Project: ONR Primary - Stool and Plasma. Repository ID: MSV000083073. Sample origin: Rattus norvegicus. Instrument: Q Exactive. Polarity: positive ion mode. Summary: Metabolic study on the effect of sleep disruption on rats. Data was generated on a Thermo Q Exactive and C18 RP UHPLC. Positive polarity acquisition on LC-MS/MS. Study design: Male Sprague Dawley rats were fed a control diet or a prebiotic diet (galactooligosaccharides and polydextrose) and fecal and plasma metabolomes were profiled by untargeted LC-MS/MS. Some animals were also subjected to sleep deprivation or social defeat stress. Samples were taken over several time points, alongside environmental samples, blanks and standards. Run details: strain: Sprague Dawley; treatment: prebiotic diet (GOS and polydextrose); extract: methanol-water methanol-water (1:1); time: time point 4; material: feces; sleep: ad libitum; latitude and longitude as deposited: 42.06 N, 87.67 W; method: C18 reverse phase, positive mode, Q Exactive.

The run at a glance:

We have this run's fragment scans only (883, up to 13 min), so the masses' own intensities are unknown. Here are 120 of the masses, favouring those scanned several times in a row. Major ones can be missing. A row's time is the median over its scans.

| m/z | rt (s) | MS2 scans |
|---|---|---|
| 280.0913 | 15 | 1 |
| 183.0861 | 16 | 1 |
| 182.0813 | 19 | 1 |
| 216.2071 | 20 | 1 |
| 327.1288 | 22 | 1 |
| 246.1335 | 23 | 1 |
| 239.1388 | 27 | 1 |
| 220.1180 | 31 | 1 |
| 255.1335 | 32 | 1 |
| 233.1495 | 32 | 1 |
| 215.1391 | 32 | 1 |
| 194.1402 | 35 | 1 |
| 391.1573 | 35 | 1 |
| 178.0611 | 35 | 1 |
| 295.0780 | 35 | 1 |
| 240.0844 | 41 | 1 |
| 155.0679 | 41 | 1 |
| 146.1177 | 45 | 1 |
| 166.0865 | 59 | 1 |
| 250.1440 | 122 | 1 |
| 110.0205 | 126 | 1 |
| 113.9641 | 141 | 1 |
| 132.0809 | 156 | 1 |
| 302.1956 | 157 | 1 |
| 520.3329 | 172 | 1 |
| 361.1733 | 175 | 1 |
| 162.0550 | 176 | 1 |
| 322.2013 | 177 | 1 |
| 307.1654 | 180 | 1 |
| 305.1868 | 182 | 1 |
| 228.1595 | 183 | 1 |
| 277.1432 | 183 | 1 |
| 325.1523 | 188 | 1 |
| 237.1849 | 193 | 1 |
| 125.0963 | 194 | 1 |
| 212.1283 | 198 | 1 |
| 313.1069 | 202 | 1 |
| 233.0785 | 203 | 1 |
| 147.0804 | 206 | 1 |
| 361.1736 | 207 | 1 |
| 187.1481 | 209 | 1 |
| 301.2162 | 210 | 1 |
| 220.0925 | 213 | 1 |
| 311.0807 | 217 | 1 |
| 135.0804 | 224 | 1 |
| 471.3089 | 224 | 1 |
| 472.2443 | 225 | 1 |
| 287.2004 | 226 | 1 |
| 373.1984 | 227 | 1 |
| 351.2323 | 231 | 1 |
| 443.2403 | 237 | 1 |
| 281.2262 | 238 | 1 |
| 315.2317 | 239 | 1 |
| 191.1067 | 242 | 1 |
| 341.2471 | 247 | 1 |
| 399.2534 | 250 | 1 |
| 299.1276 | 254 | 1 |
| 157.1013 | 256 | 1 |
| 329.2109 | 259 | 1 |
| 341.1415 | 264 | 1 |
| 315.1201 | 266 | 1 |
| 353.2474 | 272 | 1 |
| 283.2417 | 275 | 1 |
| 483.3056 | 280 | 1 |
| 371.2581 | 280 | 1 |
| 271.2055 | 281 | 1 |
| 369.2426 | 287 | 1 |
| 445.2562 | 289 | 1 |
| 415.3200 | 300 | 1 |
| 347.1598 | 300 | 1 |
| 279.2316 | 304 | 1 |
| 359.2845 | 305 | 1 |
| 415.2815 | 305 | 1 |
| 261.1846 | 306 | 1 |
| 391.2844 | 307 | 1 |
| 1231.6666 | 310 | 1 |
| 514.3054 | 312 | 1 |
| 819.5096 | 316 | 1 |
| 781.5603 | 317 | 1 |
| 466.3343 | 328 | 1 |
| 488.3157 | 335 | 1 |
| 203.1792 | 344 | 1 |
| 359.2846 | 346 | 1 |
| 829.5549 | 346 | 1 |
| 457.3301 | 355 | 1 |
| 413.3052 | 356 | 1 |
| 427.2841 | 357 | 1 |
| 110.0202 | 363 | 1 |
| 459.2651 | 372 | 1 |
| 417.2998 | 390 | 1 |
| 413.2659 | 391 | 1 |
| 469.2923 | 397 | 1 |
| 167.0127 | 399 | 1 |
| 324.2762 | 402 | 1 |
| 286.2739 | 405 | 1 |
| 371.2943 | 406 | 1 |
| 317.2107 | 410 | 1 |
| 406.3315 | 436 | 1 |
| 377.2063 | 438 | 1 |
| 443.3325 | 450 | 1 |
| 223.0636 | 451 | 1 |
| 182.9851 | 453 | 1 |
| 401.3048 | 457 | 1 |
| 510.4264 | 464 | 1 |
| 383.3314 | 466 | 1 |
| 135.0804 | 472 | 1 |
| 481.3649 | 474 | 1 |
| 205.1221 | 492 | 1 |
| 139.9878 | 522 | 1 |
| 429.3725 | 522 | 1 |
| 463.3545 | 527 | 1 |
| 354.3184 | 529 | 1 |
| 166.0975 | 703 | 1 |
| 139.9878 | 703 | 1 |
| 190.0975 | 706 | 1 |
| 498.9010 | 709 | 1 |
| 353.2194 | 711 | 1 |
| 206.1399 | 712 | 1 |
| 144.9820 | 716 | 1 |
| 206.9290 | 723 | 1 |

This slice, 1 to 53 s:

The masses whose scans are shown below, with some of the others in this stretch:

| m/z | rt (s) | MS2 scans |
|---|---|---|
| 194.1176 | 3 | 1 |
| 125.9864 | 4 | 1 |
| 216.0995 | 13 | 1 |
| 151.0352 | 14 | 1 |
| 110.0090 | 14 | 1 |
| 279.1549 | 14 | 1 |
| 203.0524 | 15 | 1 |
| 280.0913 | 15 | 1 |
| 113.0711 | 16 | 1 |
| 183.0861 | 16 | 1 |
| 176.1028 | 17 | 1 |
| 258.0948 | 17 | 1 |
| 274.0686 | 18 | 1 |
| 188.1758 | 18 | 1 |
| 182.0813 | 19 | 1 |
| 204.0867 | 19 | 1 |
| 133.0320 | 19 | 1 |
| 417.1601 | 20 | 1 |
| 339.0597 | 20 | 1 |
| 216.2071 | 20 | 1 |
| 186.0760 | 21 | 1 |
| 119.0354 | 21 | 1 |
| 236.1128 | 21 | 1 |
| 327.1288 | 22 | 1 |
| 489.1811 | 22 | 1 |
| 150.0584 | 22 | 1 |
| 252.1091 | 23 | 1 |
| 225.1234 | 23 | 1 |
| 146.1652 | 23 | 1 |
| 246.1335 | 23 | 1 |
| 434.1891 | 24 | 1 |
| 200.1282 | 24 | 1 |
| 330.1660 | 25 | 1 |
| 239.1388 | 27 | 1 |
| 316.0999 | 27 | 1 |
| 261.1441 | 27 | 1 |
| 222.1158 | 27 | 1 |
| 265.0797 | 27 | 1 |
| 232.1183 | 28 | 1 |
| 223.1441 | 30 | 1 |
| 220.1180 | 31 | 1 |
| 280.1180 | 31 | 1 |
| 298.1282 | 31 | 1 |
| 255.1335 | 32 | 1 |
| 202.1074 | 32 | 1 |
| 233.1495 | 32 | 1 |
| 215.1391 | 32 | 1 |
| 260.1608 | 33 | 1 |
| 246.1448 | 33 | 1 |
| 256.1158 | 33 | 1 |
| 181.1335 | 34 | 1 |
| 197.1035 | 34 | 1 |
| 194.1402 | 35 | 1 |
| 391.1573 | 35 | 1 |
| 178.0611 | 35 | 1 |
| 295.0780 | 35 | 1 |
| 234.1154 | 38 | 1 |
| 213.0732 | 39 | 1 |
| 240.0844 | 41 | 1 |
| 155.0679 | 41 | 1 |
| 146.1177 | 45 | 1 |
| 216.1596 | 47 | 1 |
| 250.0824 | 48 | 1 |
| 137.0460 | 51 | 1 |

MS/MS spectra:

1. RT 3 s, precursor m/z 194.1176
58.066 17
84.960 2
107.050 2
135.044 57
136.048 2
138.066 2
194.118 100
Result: [M]+ of C11H16NO2; best candidate, uncertain: (4-carboxyphenyl)methyl-trimethylazanium, C[N+](C)(C)Cc1ccc(C(=O)O)cc1.
Assigned peaks:
  194.118 = C11H16NO2+ (precursor)
  135.044 = C8H7O2+ (loss of C3H9N)
  58.066 = C3H8N+ (loss of C8H8O2)
Chance of each structure for C11H16NO2 [M]+:
  (4-carboxyphenyl)methyl-trimethylazanium, C[N+](C)(C)Cc1ccc(C(=O)O)cc1 0.58
  (3-carboxyphenyl)methyl-trimethylazanium, C[N+](C)(C)Cc1cccc(C(=O)O)c1 0.06
  none of these 0.36

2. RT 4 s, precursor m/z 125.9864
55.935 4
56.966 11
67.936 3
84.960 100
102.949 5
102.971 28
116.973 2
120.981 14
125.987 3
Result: Reads as calcium adduct ion (CaC3H4NO2+).

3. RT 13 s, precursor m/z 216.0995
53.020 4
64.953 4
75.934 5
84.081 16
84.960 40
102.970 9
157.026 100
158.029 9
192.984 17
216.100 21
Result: Tentative composition C11H15NNaO2+.
Assigned peaks:
  216.100 = C11H15NNaO2+ (precursor)
  157.026 = C8H6NaO2+ (loss of C3H9N)
  84.081 = C5H10N+ (loss of C6H5NaO2)

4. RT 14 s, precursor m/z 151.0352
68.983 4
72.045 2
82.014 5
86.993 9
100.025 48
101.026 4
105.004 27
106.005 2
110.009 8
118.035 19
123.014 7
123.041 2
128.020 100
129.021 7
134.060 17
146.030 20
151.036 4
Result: Reads as magnesium adduct ion (MgC5H7N2O2+).

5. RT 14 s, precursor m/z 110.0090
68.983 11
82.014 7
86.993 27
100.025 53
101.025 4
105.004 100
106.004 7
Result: Reads as magnesium adduct ion (MgC3H4NO2+).

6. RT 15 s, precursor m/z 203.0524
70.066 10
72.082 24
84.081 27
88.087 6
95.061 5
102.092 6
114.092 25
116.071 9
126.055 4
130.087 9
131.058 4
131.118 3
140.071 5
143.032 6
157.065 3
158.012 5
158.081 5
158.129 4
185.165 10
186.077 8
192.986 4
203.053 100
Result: Neutral losses: C2H4O2 to 143.032. Low-mass fragments fit 126.055 C6H8NO2+.

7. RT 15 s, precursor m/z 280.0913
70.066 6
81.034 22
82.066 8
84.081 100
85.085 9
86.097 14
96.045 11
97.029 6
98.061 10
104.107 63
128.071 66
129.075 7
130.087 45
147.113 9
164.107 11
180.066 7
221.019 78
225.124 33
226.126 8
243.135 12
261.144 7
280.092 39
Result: Tentatively Glycero-3-phosphocholine, C[N+](C)(C)CCOP(=O)([O-])OCC(O)CO or a related isomer (C8H20NO6P, [M+Na]+).
Assigned peaks:
  280.092 = C8H20NNaO6P+ (precursor)
  221.019 = C5H11NaO6P+ (loss of C3H9N)
  130.087 = C6H12NO2+
  128.071 = C6H10NO2+
  104.107 = C5H14NO+ (loss of C3H6NaO5P)
  98.061 = C5H8NO+
  97.029 = C5H5O2+
  96.045 = C5H6NO+
  86.097 = C5H12N+ (loss of C3H8NaO6P)
  84.081 = C5H10N+
  82.066 = C5H8N+
  81.034 = C5H5O+
  70.066 = C4H8N+
Chance of each structure for C8H20NO6P [M+Na]+:
  Glycero-3-phosphocholine, C[N+](C)(C)CCOP(=O)([O-])OCC(O)CO 0.16
  none of these 0.84

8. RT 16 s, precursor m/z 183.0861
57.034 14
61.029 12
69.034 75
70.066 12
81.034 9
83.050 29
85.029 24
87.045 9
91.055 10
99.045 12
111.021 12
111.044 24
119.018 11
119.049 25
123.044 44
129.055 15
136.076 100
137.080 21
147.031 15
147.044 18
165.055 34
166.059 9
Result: Neutral losses: 3 H2O to 129.055. Low-mass fragments fit 91.055 C7H7+, 83.050 C5H7O+, 81.034 C5H5O+, 69.034 C4H5O+.

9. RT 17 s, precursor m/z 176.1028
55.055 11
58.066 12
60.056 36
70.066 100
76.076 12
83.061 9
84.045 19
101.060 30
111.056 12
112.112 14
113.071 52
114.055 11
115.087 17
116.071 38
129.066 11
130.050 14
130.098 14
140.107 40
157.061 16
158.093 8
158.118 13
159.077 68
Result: Likely Citrulline, NC(=O)NCCCC(N)C(=O)O (C6H13N3O3, [M+H]+). Class: Carboxylic acids and derivatives.
Assigned peaks:
  159.077 = C6H11N2O3+ (loss of NH3)
  158.093 = C6H12N3O2+ (loss of H2O)
  130.098 = C5H12N3O+ (loss of CH2O2)
  130.050 = C5H8NO3+ (loss of CH6N2)
  129.066 = C5H9N2O2+ (loss of CH5NO)
  116.071 = C5H10NO2+ (piece *CCCC(N)C(=O)O)
  115.087 = C5H11N2O+ (loss of CH3NO2)
  114.055 = C5H8NO2+ (loss of CH6N2O)
  113.071 = C5H9N2O+ (loss of CH5NO2)
  111.056 = C5H7N2O+
  101.060 = C5H9O2+ (loss of CH5N3O)
  84.045 = C4H6NO+ (loss of C2H8N2O2)
  83.061 = C4H7N2+ (loss of C2H7NO3)
  76.076 = C3H10NO+ (loss of C3H4N2O2)
  70.066 = C4H8N+ (loss of C2H6N2O3)
  58.066 = C3H8N+ (loss of C3H6N2O3)
  55.055 = C4H7+ (loss of C2H7N3O3)
Chance of each structure for C6H13N3O3 [M+H]+:
  Citrulline, NC(=O)NCCCC(N)C(=O)O 0.87
  none of these 0.13

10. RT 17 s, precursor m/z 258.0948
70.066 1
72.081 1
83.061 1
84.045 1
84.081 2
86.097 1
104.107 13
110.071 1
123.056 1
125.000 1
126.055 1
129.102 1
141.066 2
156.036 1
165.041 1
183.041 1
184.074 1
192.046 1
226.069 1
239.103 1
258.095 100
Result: Tentatively Methyl 2-acetamido-2-deoxy-glucopyranoside, COC1OC(CO)C(O)C(O)C1NC(C)=O or a related isomer (C9H17NO6, [M+Na]+). Class: Organooxygen compounds. Another ion of the same compound would help confirm this.
Assigned peaks:
  258.095 = C9H17NNaO6+ (precursor)
  226.069 = C8H13NNaO5+ (loss of CH4O)
  126.055 = C6H8NO2+
  104.107 = C5H14NO+ (loss of C4H3NaO5)
  86.097 = C5H12N+ (loss of C4H5NaO6)
  84.081 = C5H10N+ (loss of C4H7NaO6)
  84.045 = C4H6NO+ (loss of C5H11NaO5)
  72.081 = C4H10N+ (loss of C5H7NaO6)
  70.066 = C4H8N+ (loss of C5H9NaO6)

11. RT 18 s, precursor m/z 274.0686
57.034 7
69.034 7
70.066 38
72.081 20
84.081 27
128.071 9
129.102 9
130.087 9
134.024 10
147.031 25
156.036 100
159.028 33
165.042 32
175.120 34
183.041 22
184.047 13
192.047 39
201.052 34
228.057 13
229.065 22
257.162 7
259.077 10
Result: Comes out with scan 10, and together they fit one molecule, C9H17NO6, as [M+Na]+ there and [M+K]+ here. From this scan alone: Low-mass fragments fit 130.087 C6H12NO2+, 128.071 C6H10NO2+, 84.081 C5H10N+, 72.081 C4H10N+, 70.066 C4H8N+. Often a marker: 84.081 (lysine or pipecolate immonium), 70.066 (proline immonium); isomers are possible.

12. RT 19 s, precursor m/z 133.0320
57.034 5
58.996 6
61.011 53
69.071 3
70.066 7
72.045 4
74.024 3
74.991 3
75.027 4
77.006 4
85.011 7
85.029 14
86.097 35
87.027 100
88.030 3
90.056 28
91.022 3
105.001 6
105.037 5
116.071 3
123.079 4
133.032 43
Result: Neutral losses: CH2O2 to 87.027, CH4S to 85.029. Low-mass fragments fit 85.029 C4H5O2+.

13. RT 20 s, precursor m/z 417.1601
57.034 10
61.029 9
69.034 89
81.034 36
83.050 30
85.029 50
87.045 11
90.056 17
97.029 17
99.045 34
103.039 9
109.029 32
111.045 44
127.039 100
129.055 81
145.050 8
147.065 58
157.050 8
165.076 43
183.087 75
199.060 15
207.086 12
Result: Likely formula C15H28O13 ([M+H]+, ion C15H29O13+).
Assigned peaks:
  207.086 = C8H15O6+
  199.060 = C9H11O5+
  183.087 = C6H15O6+
  165.076 = C6H13O5+
  157.050 = C7H9O4+
  147.065 = C6H11O4+
  145.050 = C6H9O4+
  129.055 = C6H9O3+
  127.039 = C6H7O3+
  111.045 = C6H7O2+
  109.029 = C6H5O2+
  103.039 = C4H7O3+
  99.045 = C5H7O2+
  97.029 = C5H5O2+
  87.045 = C4H7O2+
  85.029 = C4H5O2+
  83.050 = C5H7O+
  81.034 = C5H5O+
  69.034 = C4H5O+
  61.029 = C2H5O2+
  57.034 = C3H5O+

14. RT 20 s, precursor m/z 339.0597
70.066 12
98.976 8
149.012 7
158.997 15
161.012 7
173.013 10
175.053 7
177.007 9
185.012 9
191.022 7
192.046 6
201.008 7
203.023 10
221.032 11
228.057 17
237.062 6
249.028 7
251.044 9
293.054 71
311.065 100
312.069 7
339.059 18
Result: Reads as metal adduct ion.

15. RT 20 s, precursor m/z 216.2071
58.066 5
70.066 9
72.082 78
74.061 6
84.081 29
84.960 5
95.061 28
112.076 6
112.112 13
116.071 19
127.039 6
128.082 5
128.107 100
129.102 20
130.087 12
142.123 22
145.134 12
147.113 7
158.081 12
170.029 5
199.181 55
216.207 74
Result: Likely formula C11H25N3O ([M+H]+, ion C11H26N3O+).
Assigned peaks:
  216.207 = C11H26N3O+ (precursor)
  199.181 = C11H23N2O+ (loss of NH3)
  145.134 = C7H17N2O+ (loss of C4H9N)
  142.123 = C8H16NO+ (loss of C3H10N2)
  129.102 = C6H13N2O+ (loss of C5H13N)
  128.107 = C7H14NO+ (loss of C4H12N2)
  112.112 = C7H14N+ (loss of C4H12N2O)
  112.076 = C6H10NO+
  95.061 = C5H7N2+
  84.081 = C5H10N+ (loss of C6H16N2O)
  74.061 = C3H8NO+ (loss of C8H18N2)
  72.082 = C4H10N+ (loss of C7H16N2O)
  70.066 = C4H8N+ (loss of C7H18N2O)
  58.066 = C3H8N+ (loss of C8H18N2O)

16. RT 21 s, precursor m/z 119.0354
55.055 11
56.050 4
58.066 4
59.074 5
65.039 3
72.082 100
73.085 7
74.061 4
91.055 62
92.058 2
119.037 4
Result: Composition C5H3N4+; not identified further. Another ion of the same compound would help confirm this. Much of the strong signal is not assigned to this ion.

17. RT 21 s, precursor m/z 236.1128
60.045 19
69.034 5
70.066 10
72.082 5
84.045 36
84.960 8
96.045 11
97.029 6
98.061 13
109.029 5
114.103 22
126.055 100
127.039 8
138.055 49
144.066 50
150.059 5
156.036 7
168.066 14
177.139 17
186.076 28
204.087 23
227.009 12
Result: Elutes with scan 10, and together they fit one molecule, C9H17NO6, as [M+Na]+ there and [M+H]+ here. Likely Methyl 2-acetamido-2-deoxy-glucopyranoside, COC1OC(CO)C(O)C(O)C1NC(C)=O or a close isomer (C9H17NO6, [M+H]+). Class: Organooxygen compounds.
Assigned peaks:
  204.087 = C8H14NO5+ (loss of CH4O)
  186.076 = C8H12NO4+
  168.066 = C8H10NO3+
  144.066 = C6H10NO3+ (loss of C3H8O3)
  138.055 = C7H8NO2+
  127.039 = C6H7O3+
  126.055 = C6H8NO2+
  109.029 = C6H5O2+
  98.061 = C5H8NO+ (loss of C4H10O5)
  97.029 = C5H5O2+
  96.045 = C5H6NO+
  84.045 = C4H6NO+ (loss of C5H12O5)
  72.082 = C4H10N+ (loss of C5H8O6)
  70.066 = C4H8N+ (loss of C5H10O6)
  69.034 = C4H5O+ (loss of C5H13NO5)
  60.045 = C2H6NO+ (loss of C7H12O5)
Chance of each structure for C9H17NO6 [M+H]+:
  Methyl 2-acetamido-2-deoxy-glucopyranoside, COC1OC(CO)C(O)C(O)C1NC(C)=O 0.29
  COC1OC(CO)C(O)C(NC(C)=O)C1O 0.04
  COC1OC(C(O)CO)C(O)C1NC(C)=O 0.03
  none of these 0.64

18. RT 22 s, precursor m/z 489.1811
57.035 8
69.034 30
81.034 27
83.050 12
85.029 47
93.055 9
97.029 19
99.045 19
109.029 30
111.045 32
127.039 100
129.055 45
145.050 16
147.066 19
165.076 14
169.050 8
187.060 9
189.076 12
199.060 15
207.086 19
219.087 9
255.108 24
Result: Composition C18H33O15+; not identified further.
Assigned peaks:
  255.108 = C9H19O8+
  219.087 = C9H15O6+
  207.086 = C8H15O6+
  199.060 = C9H11O5+
  189.076 = C8H13O5+
  187.060 = C8H11O5+
  169.050 = C8H9O4+
  165.076 = C6H13O5+
  147.066 = C6H11O4+
  145.050 = C6H9O4+
  129.055 = C6H9O3+
  127.039 = C6H7O3+
  111.045 = C6H7O2+
  109.029 = C6H5O2+
  99.045 = C5H7O2+
  97.029 = C5H5O2+
  93.055 = C3H9O3+
  85.029 = C4H5O2+
  83.050 = C5H7O+
  81.034 = C5H5O+
  69.034 = C4H5O+
  57.035 = C3H5O+

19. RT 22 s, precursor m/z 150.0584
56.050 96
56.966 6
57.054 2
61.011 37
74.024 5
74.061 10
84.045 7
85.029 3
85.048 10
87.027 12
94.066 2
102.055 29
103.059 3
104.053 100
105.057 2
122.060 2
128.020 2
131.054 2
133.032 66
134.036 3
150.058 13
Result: Putatively Methionine (C5H11NO2S, [M+H]+): C(CC(N)C(=O)O)SC Isomers are not excluded. Belongs to Organic acids and derivatives > Carboxylic acids and derivatives.
Assigned peaks:
  150.058 = C5H12NO2S+ (precursor)
  133.032 = C5H9O2S+ (loss of NH3)
  104.053 = C4H10NS+ (loss of CH2O2)
  102.055 = C4H8NO2+ (loss of CH4S)
  87.027 = C4H7S+ (loss of CH5NO2)
  85.029 = C4H5O2+
  84.045 = C4H6NO+
  74.061 = C3H8NO+ (loss of C2H4OS)
  74.024 = C2H4NO2+ (loss of C3H8S)
  61.011 = C2H5S+ (loss of C3H7NO2)
  56.050 = C3H6N+ (loss of C2H6O2S)

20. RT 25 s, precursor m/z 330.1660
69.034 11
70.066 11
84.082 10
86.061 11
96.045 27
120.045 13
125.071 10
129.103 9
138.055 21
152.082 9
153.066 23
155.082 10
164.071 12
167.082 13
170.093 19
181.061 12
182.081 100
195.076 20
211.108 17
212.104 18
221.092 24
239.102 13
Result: Likely formula C14H23N3O6 ([M+H]+, ion C14H24N3O6+). A better scan would help confirm this.
Assigned peaks:
  221.092 = C11H13N2O3+
  212.104 = C9H14N3O3+ (loss of C5H10O3)
  211.108 = C10H15N2O3+ (loss of C4H9NO3)
  195.076 = C9H11N2O3+ (loss of C5H13NO3)
  182.081 = C9H12NO3+ (loss of C5H12N2O3)
  181.061 = C8H9N2O3+ (loss of C6H15NO3)
  170.093 = C7H12N3O2+ (loss of C7H12O4)
  167.082 = C8H11N2O2+ (loss of C6H13NO4)
  164.071 = C9H10NO2+ (loss of C5H14N2O4)
  155.082 = C7H11N2O2+ (loss of C7H13NO4)
  153.066 = C7H9N2O2+ (loss of C7H15NO4)
  152.082 = C7H10N3O+ (loss of C7H14O5)
  138.055 = C7H8NO2+ (loss of C7H16N2O4)
  129.103 = C6H13N2O+
  125.071 = C6H9N2O+
  120.045 = C7H6NO+
  96.045 = C5H6NO+
  86.061 = C4H8NO+
  84.082 = C5H10N+
  70.066 = C4H8N+
  69.034 = C4H5O+
Chance of each structure for C14H23N3O6 [M+H]+:
  Asp-Pro-Val, CC(C)C(NC(=O)C1CCCN1C(=O)C(N)CC(=O)O)C(=O)O 0.41
  none of these 0.59

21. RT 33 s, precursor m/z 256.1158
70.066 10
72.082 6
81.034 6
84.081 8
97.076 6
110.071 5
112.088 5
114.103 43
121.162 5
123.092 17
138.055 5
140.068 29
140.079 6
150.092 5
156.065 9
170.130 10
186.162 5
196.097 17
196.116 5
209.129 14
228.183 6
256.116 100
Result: Tentative composition C10H19NNaO5+. Another ion of the same compound would help confirm this.

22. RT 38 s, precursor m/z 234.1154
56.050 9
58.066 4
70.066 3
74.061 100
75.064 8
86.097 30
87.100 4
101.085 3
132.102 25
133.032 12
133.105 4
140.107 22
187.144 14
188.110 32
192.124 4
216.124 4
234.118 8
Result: Tentative composition C10H20NO3S+. Class: Carboxylic acids and derivatives.
Assigned peaks:
  234.118 = C10H20NO3S+ (precursor)
  188.110 = C9H18NOS+ (loss of CH2O2)
  140.107 = C8H14NO+ (loss of C2H6O2S)
  133.032 = C5H9O2S+ (loss of C5H11NO)
  132.102 = C6H14NO2+ (loss of C4H6OS)
  86.097 = C5H12N+ (loss of C5H8O3S)
  74.061 = C3H8NO+ (loss of C7H12O2S)
  56.050 = C3H6N+ (loss of C7H14O3S)

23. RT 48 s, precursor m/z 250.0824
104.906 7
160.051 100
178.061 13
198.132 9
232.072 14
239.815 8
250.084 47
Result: Likely formula C11H11N3O4 ([M+H]+, ion C11H12N3O4+).
Assigned peaks:
  250.084 = C11H12N3O4+ (precursor)
  232.072 = C11H10N3O3+ (loss of H2O)
  178.061 = C8H8N3O2+ (loss of C3H4O2)
  160.051 = C8H6N3O+ (loss of C3H6O3)

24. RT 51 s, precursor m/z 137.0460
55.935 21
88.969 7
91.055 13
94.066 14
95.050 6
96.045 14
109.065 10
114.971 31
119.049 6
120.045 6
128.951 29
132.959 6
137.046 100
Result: Tentative composition C5H5N4O+. The call may need more than this one scan.

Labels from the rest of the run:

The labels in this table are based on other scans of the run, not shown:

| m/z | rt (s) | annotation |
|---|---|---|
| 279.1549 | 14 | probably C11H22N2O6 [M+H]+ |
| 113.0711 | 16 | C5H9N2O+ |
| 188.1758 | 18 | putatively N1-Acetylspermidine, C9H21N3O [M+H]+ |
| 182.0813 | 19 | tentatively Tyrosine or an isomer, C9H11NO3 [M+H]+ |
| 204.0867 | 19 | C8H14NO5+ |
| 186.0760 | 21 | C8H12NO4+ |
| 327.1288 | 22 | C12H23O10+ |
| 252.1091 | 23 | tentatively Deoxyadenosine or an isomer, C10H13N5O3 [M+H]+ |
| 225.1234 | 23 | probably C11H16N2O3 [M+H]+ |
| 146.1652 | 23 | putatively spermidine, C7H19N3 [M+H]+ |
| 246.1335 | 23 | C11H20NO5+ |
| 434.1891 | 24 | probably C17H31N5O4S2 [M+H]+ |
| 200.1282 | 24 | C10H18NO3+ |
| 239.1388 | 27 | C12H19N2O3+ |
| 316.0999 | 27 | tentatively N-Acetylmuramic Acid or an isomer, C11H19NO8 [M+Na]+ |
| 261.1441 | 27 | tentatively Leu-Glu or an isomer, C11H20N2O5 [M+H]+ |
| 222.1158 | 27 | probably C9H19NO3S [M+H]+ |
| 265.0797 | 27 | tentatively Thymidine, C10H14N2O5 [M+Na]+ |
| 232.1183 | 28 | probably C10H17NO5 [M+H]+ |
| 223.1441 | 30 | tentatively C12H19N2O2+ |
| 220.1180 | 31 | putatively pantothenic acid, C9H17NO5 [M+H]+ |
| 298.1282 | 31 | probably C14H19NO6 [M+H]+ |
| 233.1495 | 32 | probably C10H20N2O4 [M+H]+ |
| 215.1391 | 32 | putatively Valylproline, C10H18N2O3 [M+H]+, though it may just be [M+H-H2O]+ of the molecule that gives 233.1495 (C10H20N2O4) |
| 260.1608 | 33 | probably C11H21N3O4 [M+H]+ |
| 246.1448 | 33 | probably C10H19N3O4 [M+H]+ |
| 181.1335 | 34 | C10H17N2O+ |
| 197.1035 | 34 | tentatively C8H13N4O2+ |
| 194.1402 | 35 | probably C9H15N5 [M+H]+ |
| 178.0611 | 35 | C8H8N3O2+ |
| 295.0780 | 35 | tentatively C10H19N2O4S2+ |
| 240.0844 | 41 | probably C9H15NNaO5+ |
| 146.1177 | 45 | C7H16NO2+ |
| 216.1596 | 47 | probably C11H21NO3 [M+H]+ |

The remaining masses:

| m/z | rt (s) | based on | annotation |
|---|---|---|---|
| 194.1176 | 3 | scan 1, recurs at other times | tentatively (4-carboxyphenyl)methyl-trimethylazanium, C11H16NO2 [M]+, usually a lab contaminant (perhaps background, or a peak's tail) |
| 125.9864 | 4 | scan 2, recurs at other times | probably a calcium adduct ion (perhaps background, or a peak's tail) |
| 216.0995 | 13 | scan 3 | tentatively C11H15NNaO2+ |
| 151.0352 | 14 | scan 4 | probably a magnesium adduct ion |
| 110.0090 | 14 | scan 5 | probably a magnesium adduct ion |
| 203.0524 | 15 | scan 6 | no label |
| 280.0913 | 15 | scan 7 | tentatively Glycero-3-phosphocholine or an isomer, C8H20NO6P [M+Na]+ |
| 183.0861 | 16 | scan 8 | no label |
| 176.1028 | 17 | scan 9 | likely Citrulline, C6H13N3O3 [M+H]+ |
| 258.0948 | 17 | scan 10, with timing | probably [M+Na]+ of the molecule that gives 236.1128 (likely Methyl 2-acetamido-2-deoxy-glucopyranoside or an isomer) |
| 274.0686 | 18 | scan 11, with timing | probably [M+K]+ of the molecule that gives 236.1128 (likely Methyl 2-acetamido-2-deoxy-glucopyranoside or an isomer) |
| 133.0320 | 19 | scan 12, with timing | probably [M+H-NH3]+ of the molecule that gives 150.0584 (putatively Methionine) |
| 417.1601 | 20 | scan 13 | probably C15H28O13 [M+H]+ |
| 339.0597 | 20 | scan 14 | probably a metal adduct ion |
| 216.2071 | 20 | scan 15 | probably C11H25N3O [M+H]+ |
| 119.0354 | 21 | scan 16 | probably C5H3N4+ (the spectrum may be mixed) |
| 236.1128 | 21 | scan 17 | likely Methyl 2-acetamido-2-deoxy-glucopyranoside or an isomer, C9H17NO6 [M+H]+ |
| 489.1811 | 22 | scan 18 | C18H33O15+ |
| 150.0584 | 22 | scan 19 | putatively Methionine, C5H11NO2S [M+H]+ |
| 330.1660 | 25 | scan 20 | probably C14H23N3O6 [M+H]+ |
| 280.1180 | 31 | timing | probably [M+H-H2O]+ of the molecule that gives 298.1282 (C14H19NO6) |
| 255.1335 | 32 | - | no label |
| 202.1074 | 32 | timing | probably [M+H-H2O]+ of the molecule that gives 220.1180 (putatively pantothenic acid) |
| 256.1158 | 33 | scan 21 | tentatively C10H19NNaO5+ |
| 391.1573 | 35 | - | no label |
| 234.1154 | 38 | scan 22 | tentatively C10H20NO3S+ |
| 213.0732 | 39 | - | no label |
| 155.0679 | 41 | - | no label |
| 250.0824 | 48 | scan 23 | probably C11H11N3O4 [M+H]+ |
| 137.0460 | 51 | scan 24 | tentatively C5H5N4O+ |

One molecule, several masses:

- At 21 s, 3 masses probably come from one molecule, likely Methyl 2-acetamido-2-deoxy-glucopyranoside or an isomer (C9H17NO6): 236.1128 [M+H]+, 258.0948 [M+Na]+ and 274.0686 [M+K]+.
- At 22 s, 2 masses probably come from one molecule, putatively Methionine (C5H11NO2S): 150.0584 [M+H]+ and 133.0320 [M+H-NH3]+.
- At 31 s, 2 masses probably come from one molecule, putatively pantothenic acid (C9H17NO5): 220.1180 [M+H]+ and 202.1074 [M+H-H2O]+.
- At 31 s, 2 masses probably come from one molecule, C14H19NO6: 298.1282 [M+H]+ and 280.1180 [M+H-H2O]+.